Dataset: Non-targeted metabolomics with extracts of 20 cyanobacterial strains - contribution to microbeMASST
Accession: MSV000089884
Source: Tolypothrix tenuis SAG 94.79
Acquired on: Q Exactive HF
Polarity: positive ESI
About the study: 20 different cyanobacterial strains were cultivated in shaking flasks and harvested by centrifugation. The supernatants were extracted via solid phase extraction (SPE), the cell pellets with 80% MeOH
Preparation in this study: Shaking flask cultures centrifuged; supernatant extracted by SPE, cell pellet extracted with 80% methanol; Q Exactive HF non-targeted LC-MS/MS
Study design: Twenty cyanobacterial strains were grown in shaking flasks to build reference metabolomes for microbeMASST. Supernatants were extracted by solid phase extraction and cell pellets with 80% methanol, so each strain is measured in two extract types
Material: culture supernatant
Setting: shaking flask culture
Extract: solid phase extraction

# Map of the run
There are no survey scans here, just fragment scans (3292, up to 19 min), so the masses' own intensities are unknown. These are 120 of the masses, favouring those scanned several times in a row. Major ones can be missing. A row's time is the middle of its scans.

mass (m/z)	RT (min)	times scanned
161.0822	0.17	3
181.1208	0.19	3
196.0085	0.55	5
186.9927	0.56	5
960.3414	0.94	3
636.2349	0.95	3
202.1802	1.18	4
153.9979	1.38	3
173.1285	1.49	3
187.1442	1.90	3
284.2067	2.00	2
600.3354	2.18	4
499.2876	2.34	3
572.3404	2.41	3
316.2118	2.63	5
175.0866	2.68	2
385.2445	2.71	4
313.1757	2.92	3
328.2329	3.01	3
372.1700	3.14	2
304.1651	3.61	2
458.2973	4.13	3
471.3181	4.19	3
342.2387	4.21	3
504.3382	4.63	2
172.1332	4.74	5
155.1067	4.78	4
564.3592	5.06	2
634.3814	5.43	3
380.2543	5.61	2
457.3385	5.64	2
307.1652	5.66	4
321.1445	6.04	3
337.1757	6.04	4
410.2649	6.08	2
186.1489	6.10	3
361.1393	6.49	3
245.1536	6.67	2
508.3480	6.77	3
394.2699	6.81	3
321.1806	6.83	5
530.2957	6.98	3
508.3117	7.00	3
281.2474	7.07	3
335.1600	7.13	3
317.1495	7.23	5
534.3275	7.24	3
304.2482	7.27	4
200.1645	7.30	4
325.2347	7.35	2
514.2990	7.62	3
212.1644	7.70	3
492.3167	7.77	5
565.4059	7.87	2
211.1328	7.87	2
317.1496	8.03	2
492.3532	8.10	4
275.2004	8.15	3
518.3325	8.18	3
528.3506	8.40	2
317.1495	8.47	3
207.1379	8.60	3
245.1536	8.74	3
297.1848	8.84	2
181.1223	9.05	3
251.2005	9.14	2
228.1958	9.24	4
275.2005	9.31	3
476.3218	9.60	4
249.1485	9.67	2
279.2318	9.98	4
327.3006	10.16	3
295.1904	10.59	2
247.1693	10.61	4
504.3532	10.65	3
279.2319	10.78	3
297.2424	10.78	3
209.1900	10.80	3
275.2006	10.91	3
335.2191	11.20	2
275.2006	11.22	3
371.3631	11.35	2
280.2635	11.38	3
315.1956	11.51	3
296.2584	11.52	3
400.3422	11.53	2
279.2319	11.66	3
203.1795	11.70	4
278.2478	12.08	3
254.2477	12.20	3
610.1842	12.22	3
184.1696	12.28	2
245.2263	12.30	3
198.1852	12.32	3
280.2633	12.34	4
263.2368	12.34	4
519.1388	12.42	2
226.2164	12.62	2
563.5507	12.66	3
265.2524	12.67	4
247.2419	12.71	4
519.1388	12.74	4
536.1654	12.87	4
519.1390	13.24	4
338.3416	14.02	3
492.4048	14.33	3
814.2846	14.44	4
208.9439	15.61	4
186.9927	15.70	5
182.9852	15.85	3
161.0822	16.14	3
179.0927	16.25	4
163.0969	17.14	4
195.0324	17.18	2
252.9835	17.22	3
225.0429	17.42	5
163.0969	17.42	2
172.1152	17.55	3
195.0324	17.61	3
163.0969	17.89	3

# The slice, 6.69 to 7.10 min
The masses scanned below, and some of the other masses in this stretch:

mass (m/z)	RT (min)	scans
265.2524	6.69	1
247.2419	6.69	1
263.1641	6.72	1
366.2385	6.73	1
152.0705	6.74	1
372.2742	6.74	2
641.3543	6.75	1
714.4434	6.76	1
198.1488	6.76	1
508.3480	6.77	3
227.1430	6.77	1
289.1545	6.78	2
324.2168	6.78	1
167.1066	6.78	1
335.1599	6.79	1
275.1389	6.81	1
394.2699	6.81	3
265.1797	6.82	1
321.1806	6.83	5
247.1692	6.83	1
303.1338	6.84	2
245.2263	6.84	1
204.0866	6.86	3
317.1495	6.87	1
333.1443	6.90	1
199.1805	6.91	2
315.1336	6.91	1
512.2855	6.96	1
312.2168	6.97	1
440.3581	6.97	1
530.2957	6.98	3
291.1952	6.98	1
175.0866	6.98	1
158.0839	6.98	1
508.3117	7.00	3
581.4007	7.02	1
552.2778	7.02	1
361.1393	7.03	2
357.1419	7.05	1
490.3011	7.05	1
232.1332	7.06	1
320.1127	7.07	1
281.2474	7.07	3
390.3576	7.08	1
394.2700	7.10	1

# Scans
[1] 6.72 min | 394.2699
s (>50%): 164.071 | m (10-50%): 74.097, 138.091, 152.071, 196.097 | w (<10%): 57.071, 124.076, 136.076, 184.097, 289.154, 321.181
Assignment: C21H36N3O4+ fits the precursor's mass; [M+H]+ of C21H35N3O4. Structure not assigned.
Peak formulas, by exact mass:
74.097: C4H12N+
136.076: C8H10NO+
138.091: C8H12NO+
152.071: C8H10NO2+
164.071: C9H10NO2+
184.097: C9H14NO3+
196.097: C10H14NO3+ (loss of C11H22N2O)

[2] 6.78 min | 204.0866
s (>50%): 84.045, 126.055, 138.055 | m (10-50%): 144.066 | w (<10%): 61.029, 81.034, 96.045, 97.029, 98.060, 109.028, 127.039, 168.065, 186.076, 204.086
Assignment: The ion is C8H14NO5+. Confidence 1.00.
Peak formulas, by exact mass:
61.029: C2H5O2+ (loss of C6H9NO3)
84.045: C4H6NO+ (loss of C4H8O4)
96.045: C5H6NO+ (loss of C3H8O4)
98.060: C5H8NO+ (loss of C3H6O4)
126.055: C6H8NO2+ (loss of C2H6O3)
138.055: C7H8NO2+
144.066: C6H10NO3+ (loss of C2H4O2)
168.065: C8H10NO3+ (loss of 2 H2O)
204.086: C8H14NO5+ (precursor)

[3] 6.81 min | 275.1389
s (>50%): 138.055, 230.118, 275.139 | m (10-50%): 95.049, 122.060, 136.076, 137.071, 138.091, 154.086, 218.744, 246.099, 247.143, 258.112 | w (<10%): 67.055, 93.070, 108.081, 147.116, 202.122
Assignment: C15H19N2O3+; most likely C15H18N2O3 as [M+H]+. No structure assigned. Confidence 0.74.
Peak formulas, by exact mass:
67.055: C5H7+
93.070: C7H9+ (loss of C8H10N2O3)
95.049: C6H7O+ (loss of C9H12N2O2)
108.081: C7H10N+ (loss of C8H9NO3)
122.060: C7H8NO+ (loss of C8H11NO2)
136.076: C8H10NO+ (loss of C7H9NO2)
137.071: C7H9N2O+ (loss of C8H10O2)
138.055: C7H8NO2+ (loss of C8H11NO)
138.091: C8H12NO+ (loss of C7H7NO2)
154.086: C8H12NO2+ (loss of C7H7NO)
230.118: C14H16NO2+ (loss of CH3NO)
258.112: C15H16NO3+ (loss of NH3)
275.139: C15H19N2O3+ (precursor)

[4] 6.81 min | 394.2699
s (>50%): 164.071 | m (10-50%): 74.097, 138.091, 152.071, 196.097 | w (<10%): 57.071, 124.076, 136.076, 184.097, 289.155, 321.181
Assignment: Level 4: C21H35N3O4 | [M+H]+.
Peak formulas, by exact mass:
57.071: C4H9+
74.097: C4H12N+
136.076: C8H10NO+
138.091: C8H12NO+
152.071: C8H10NO2+
164.071: C9H10NO2+
184.097: C9H14NO3+
196.097: C10H14NO3+ (loss of C11H22N2O)

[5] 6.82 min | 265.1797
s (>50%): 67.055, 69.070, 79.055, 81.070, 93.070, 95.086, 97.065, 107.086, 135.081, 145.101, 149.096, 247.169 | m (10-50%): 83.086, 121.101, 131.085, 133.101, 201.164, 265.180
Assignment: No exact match. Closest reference: FA 18:2;O3 ([M+H-2H2O]+ 293.2111), shifted by -28.0313 (-C2H4). That gives C16H25O3+. Treat the relationship as a lead only.
Peak formulas, by exact mass:
67.055: C5H7+ (loss of C11H18O3)
69.070: C5H9+ (loss of C11H16O3)
79.055: C6H7+ (loss of C10H18O3)
81.070: C6H9+ (loss of C10H16O3)
83.086: C6H11+ (loss of C10H14O3)
93.070: C7H9+ (loss of C9H16O3)
95.086: C7H11+ (loss of C9H14O3)
97.065: C6H9O+ (loss of C10H16O2)
107.086: C8H11+ (loss of C8H14O3)
121.101: C9H13+ (loss of C7H12O3)
131.085: C10H11+ (loss of C6H14O3)
133.101: C10H13+ (loss of C6H12O3)
135.081: C9H11O+ (loss of C7H14O2)
145.101: C11H13+ (loss of C5H12O3)
149.096: C10H13O+ (loss of C6H12O2)
201.164: C15H21+ (loss of CH2O2 + H2O)
247.169: C16H23O2+ (loss of H2O)
265.180: C16H25O3+ (precursor)

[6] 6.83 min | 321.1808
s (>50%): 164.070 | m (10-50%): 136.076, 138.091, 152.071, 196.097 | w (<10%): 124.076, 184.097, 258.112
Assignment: Ion C17H25N2O4+; neutral C17H24N2O4, RDBE 7; structure open.
Peak formulas, by exact mass:
124.076: C7H10NO+ (loss of C10H15NO3)
136.076: C8H10NO+ (loss of C9H15NO3)
138.091: C8H12NO+ (loss of C9H13NO3)
152.071: C8H10NO2+ (loss of C9H15NO2)
164.070: C9H10NO2+ (loss of C8H15NO2)
196.097: C10H14NO3+ (loss of C7H11NO)

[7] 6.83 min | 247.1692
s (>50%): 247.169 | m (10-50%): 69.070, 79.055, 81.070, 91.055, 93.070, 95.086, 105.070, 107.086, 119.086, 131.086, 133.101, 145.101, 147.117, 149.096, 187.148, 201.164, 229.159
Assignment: Neutral losses: H2O to 229.159, CH2O2 to 201.164, C2H4O2 to 187.148. Fragments with one fitting formula: 149.096 C10H13O+, 147.117 C11H15+, 145.101 C11H13+, 133.101 C10H13+, 131.086 C10H11+, 119.086 C9H11+, 107.086 C8H11+, 105.070 C8H9+, 95.086 C7H11+, 93.070 C7H9+, 91.055 C7H7+, 81.070 C6H9+, 79.055 C6H7+, 69.070 C5H9+. Possible markers: 91.055 (benzyl or tropylium).

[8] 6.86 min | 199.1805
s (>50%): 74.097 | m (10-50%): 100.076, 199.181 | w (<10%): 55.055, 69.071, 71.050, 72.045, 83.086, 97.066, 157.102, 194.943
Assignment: C11H23N2O+; most likely C11H22N2O as [M+H]+. No structure assigned. Confidence 0.96.
Structure candidates for C11H22N2O [M+H]+, most likely first:
3-cyclohexyl-1,1-diethylurea, CCN(CC)C(=O)NC1CCCCC1, p=20%
not listed, p=80%
Peak formulas, by exact mass:
55.055: C4H7+ (loss of C7H16N2O)
69.071: C5H9+ (loss of C6H14N2O)
72.045: C3H6NO+ (loss of C8H17N)
74.097: C4H12N+ (loss of C7H11NO)
83.086: C6H11+ (loss of C5H12N2O)
100.076: C5H10NO+ (loss of C6H13N)
199.181: C11H23N2O+ (precursor)

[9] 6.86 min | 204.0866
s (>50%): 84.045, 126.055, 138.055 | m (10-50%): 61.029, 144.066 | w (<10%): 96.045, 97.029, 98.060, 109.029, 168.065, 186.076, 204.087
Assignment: The ion is C8H14NO5+. Confidence 1.00.
Peak formulas, by exact mass:
61.029: C2H5O2+ (loss of C6H9NO3)
84.045: C4H6NO+ (loss of C4H8O4)
96.045: C5H6NO+ (loss of C3H8O4)
98.060: C5H8NO+ (loss of C3H6O4)
126.055: C6H8NO2+ (loss of C2H6O3)
138.055: C7H8NO2+
144.066: C6H10NO3+ (loss of C2H4O2)
168.065: C8H10NO3+ (loss of 2 H2O)
204.087: C8H14NO5+ (precursor)

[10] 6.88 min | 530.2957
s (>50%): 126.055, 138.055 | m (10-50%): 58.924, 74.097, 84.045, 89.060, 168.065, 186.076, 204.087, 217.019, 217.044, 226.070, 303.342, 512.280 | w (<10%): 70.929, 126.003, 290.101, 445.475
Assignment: The ion is C26H44NO10+. Confidence 0.98.
Peak formulas, by exact mass:
74.097: C4H12N+
84.045: C4H6NO+
89.060: C4H9O2+
126.003: CH4NO6+
126.055: C6H8NO2+
138.055: C7H8NO2+
168.065: C8H10NO3+
186.076: C8H12NO4+
204.087: C8H14NO5+

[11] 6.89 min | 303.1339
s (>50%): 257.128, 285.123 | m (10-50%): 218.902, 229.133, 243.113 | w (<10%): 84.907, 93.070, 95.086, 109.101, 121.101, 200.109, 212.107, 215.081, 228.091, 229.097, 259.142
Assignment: C16H19N2O4+; most likely C16H18N2O4 as [M+H]+. No structure assigned. Confidence 0.95.
Structure candidates for C16H18N2O4 [M+H]+, most likely first:
C=CC1=C(C)C(=CC2=C(C)C(CCC(=O)O)C(=O)N2)NC1=O, p=21%
C=CC1=C(C)C(=O)NC1=CC1=C(C)C(CCC(=O)O)C(=O)N1, p=21%
not listed, p=58%
Peak formulas, by exact mass:
93.070: C7H9+
95.086: C7H11+
109.101: C8H13+ (loss of C8H6N2O4)
121.101: C9H13+ (loss of C7H6N2O4)
212.107: C14H14NO+ (loss of C2H5NO3)
215.081: C12H11N2O2+ (loss of C4H8O2)
229.097: C13H13N2O2+ (loss of C3H6O2)
229.133: C14H17N2O+ (loss of C2H2O3)
243.113: C14H15N2O2+ (loss of C2H4O2)
257.128: C15H17N2O2+ (loss of CH2O2)
285.123: C16H17N2O3+ (loss of H2O)

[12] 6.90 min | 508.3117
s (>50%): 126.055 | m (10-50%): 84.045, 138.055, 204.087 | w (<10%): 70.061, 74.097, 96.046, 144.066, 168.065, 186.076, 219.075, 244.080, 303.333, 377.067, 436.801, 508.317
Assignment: Best ion formula, uncertain: C24H46NO10+. Another ion of the same compound would help confirm this. Confidence 0.61.
Peak formulas, by exact mass:
168.065: C8H10NO3+
186.076: C8H12NO4+
204.087: C8H14NO5+
508.317: C24H46NO10+ (precursor)

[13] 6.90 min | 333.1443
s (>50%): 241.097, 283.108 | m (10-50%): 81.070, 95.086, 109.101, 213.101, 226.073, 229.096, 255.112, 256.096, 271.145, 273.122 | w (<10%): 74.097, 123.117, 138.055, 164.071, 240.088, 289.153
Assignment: C17H21N2O5+; most likely C17H20N2O5 as [M+H]+. No structure assigned. A better scan would help confirm this. Confidence 0.86.
Structure candidates for C17H20N2O5 [M+H]+, most likely first:
CCC1=C(C)C(=O)NC1=Cc1[nH]c(C(=O)O)c(CCC(=O)O)c1C, p=23%
not listed, p=77%
Peak formulas, by exact mass:
74.097: C4H12N+
81.070: C6H9+
95.086: C7H11+
109.101: C8H13+
123.117: C9H15+
138.055: C7H8NO2+ (loss of C10H13NO3)
164.071: C9H10NO2+ (loss of C8H11NO3)
213.101: C10H15NO4+•
240.088: C11H14NO5+ (loss of C6H7N)
241.097: C14H13N2O2+ (loss of C3H8O3)
255.112: C15H15N2O2+ (loss of C2H6O3)
271.145: C16H19N2O2+ (loss of CH2O3)
283.108: C16H15N2O3+

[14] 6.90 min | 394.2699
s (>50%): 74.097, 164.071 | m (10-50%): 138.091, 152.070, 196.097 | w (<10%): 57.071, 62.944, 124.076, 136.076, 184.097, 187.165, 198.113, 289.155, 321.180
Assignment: Level 4: C21H35N3O4 | [M+H]+.
Peak formulas, by exact mass:
57.071: C4H9+
74.097: C4H12N+
124.076: C7H10NO+
136.076: C8H10NO+
138.091: C8H12NO+
152.070: C8H10NO2+
164.071: C9H10NO2+
184.097: C9H14NO3+
196.097: C10H14NO3+ (loss of C11H22N2O)

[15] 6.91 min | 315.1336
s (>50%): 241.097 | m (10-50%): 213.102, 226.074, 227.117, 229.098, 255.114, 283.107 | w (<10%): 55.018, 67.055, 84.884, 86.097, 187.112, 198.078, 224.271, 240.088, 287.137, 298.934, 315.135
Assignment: Comes out with scan 13, and the two masses fit one molecule, C17H20N2O5, as [M+H]+ there and [M+H-H2O]+ here. That would make the ion C17H19N2O4+.
Peak formulas, by exact mass:
55.018: C3H3O+
67.055: C5H7+
86.097: C5H12N+
187.112: C13H15O+ (loss of C4H4N2O3)
213.102: C13H13N2O+ (loss of C4H6O3)
226.074: C13H10N2O2+•
227.117: C14H15N2O+ (loss of C3H4O3)
229.098: C13H13N2O2+ (loss of C4H6O2)
241.097: C14H13N2O2+ (loss of C3H6O2)
255.114: C15H15N2O2+ (loss of C2H4O2)
315.135: C17H19N2O4+ (precursor)

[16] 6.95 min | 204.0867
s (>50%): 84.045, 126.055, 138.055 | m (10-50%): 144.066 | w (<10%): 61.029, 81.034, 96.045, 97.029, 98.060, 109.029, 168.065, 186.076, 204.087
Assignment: The ion is C8H14NO5+. Confidence 1.00.
Peak formulas, by exact mass:
61.029: C2H5O2+ (loss of C6H9NO3)
84.045: C4H6NO+ (loss of C4H8O4)
96.045: C5H6NO+ (loss of C3H8O4)
98.060: C5H8NO+ (loss of C3H6O4)
126.055: C6H8NO2+ (loss of C2H6O3)
138.055: C7H8NO2+
144.066: C6H10NO3+ (loss of C2H4O2)
168.065: C8H10NO3+ (loss of 2 H2O)
186.076: C8H12NO4+ (loss of H2O)
204.087: C8H14NO5+ (precursor)

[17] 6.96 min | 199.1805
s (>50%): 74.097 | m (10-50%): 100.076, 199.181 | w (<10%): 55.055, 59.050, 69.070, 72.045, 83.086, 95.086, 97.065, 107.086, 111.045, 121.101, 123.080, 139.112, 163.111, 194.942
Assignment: C11H23N2O+; most likely C11H22N2O as [M+H]+. No structure assigned. Confidence 0.93.
Structure candidates for C11H22N2O [M+H]+, most likely first:
3-cyclohexyl-1,1-diethylurea, CCN(CC)C(=O)NC1CCCCC1, p=20%
not listed, p=80%
Peak formulas, by exact mass:
55.055: C4H7+ (loss of C7H16N2O)
72.045: C3H6NO+ (loss of C8H17N)
74.097: C4H12N+ (loss of C7H11NO)
83.086: C6H11+ (loss of C5H12N2O)
95.086: C7H11+ (loss of C4H12N2O)
97.065: C6H9O+ (loss of C5H14N2)
100.076: C5H10NO+ (loss of C6H13N)
121.101: C9H13+
199.181: C11H23N2O+ (precursor)

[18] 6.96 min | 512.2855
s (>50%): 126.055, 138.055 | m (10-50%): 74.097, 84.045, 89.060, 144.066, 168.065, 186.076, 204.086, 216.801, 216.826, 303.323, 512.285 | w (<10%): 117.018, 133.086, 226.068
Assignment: Best ion formula, uncertain: C26H42NO9+. Confidence 0.86.
Peak formulas, by exact mass:
74.097: C4H12N+
84.045: C4H6NO+
89.060: C4H9O2+
117.018: C4H5O4+
126.055: C6H8NO2+
133.086: C6H13O3+
138.055: C7H8NO2+
144.066: C6H10NO3+
168.065: C8H10NO3+
186.076: C8H12NO4+
204.086: C8H14NO5+
512.285: C26H42NO9+ (precursor)

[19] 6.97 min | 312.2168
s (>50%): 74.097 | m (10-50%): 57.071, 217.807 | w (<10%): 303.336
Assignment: The ion is C17H30NO4+. Confidence 0.99.
Structure candidates for C17H26O4 [M+NH4]+, most likely first:
Embelin, CCCCCCCCCCCC1=C(O)C(=O)C=C(O)C1=O, p=24%
not listed, p=76%
Peak formulas, by exact mass:
57.071: C4H9+
74.097: C4H12N+

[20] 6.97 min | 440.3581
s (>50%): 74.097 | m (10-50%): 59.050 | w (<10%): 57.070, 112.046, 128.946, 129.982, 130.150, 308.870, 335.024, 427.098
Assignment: Fragments with one fitting formula: 74.097 C4H12N+, 59.050 C3H7O+, 57.070 C4H9+.

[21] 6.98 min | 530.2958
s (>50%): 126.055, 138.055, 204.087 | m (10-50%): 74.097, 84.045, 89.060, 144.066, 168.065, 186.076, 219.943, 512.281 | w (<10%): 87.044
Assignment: The ion is C26H44NO10+. Confidence 0.98.
Peak formulas, by exact mass:
74.097: C4H12N+
84.045: C4H6NO+
87.044: C4H7O2+
89.060: C4H9O2+
126.055: C6H8NO2+
138.055: C7H8NO2+
144.066: C6H10NO3+
168.065: C8H10NO3+
186.076: C8H12NO4+
204.087: C8H14NO5+

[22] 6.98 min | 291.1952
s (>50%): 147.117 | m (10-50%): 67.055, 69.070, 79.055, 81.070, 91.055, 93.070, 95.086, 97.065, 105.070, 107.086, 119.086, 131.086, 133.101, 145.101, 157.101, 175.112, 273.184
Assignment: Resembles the [M+H-H2O]+ spectrum of FA 18:4;O (m/z 275.2006); the precursor differs by +O. Ion formula C18H27O3+. Most simply an extra oxygen (hydroxylated or oxidized form), position undetermined. The link is tentative.
Peak formulas, by exact mass:
67.055: C5H7+
69.070: C5H9+
79.055: C6H7+
81.070: C6H9+
91.055: C7H7+
93.070: C7H9+ (loss of C11H18O3)
95.086: C7H11+ (loss of C11H16O3)
97.065: C6H9O+ (loss of C12H18O2)
105.070: C8H9+ (loss of C10H18O3)
107.086: C8H11+ (loss of C10H16O3)
119.086: C9H11+ (loss of C9H16O3)
131.086: C10H11+ (loss of C8H16O3)
133.101: C10H13+ (loss of C8H14O3)
145.101: C11H13+ (loss of C7H14O3)
147.117: C11H15+ (loss of C7H12O3)
157.101: C12H13+ (loss of C6H14O3)
175.112: C12H15O+ (loss of C6H12O2)

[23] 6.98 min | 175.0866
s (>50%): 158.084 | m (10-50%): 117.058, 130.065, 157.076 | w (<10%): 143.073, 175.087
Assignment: C10H11N2O+; most likely C10H10N2O as [M+H]+. No structure assigned. Confidence 0.94.
Structure candidates for C10H10N2O [M+H]+, most likely first:
(NE)-N-[2-(1H-indol-3-yl)ethylidene]hydroxylamine, ON=CCc1c[nH]c2ccccc12, p=45%
not listed, p=55%
Peak formulas, by exact mass:
117.058: C8H7N+•
130.065: C9H8N+ (loss of CH3NO)
157.076: C10H9N2+ (loss of H2O)
158.084: C10H10N2+•
175.087: C10H11N2O+ (precursor)

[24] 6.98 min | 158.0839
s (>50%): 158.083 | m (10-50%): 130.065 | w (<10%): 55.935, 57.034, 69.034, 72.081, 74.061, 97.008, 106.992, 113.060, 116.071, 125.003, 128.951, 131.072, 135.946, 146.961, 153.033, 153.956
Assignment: Neutral losses: HCN to 131.072. Fragments with one fitting formula: 130.065 C9H8N+. Possible markers: 130.065 (indole methylene).

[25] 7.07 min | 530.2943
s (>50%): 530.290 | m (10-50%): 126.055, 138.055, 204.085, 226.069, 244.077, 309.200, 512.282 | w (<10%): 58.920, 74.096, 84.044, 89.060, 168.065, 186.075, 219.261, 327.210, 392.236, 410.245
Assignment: Fragments with one fitting formula: 138.055 C7H8NO2+, 126.055 C6H8NO2+, 89.060 C4H9O2+, 84.044 C4H6NO+, 74.096 C4H12N+.

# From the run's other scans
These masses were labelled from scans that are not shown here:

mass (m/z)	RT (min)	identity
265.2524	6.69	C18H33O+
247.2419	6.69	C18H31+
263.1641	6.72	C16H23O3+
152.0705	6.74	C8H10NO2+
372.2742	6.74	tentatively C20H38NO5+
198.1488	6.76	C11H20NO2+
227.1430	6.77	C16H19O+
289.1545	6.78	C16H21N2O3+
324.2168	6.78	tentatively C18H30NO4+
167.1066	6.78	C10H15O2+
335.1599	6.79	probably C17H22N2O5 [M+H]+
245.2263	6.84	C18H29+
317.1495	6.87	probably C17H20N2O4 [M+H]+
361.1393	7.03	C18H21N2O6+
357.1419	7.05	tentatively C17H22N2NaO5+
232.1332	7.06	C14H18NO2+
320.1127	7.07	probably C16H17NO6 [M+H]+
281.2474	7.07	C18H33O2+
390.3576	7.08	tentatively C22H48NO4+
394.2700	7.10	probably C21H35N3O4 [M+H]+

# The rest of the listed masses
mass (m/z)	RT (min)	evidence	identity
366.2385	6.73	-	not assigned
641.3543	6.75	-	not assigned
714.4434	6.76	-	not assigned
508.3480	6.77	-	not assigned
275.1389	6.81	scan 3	probably C15H18N2O3 [M+H]+
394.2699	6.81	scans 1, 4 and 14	probably C21H35N3O4 [M+H]+
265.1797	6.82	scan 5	C16H25O3+
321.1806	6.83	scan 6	C17H25N2O4+
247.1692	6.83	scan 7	not assigned
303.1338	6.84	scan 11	probably C16H18N2O4 [M+H]+
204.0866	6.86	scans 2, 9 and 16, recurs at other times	C8H14NO5+ (perhaps background, or a peak's tail)
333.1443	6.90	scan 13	probably C17H20N2O5 [M+H]+
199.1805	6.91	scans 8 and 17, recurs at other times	probably C11H22N2O [M+H]+ (perhaps background, or a peak's tail)
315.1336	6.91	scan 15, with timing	probably [M+H-H2O]+ of the molecule that gives 333.1443 (C17H20N2O5)
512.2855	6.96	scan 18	tentatively C26H42NO9+
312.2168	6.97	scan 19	C17H30NO4+
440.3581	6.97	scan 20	not assigned
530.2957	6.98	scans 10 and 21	C26H44NO10+
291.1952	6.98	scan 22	C18H27O3+
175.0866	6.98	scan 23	probably C10H10N2O [M+H]+
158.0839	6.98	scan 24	not assigned
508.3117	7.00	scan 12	tentatively C24H46NO10+
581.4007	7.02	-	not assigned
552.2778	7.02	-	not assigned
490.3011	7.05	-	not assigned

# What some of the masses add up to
- At 6.90 min, 2 masses probably come from one molecule, C17H20N2O5: 333.1443 [M+H]+ and 315.1336 [M+H-H2O]+.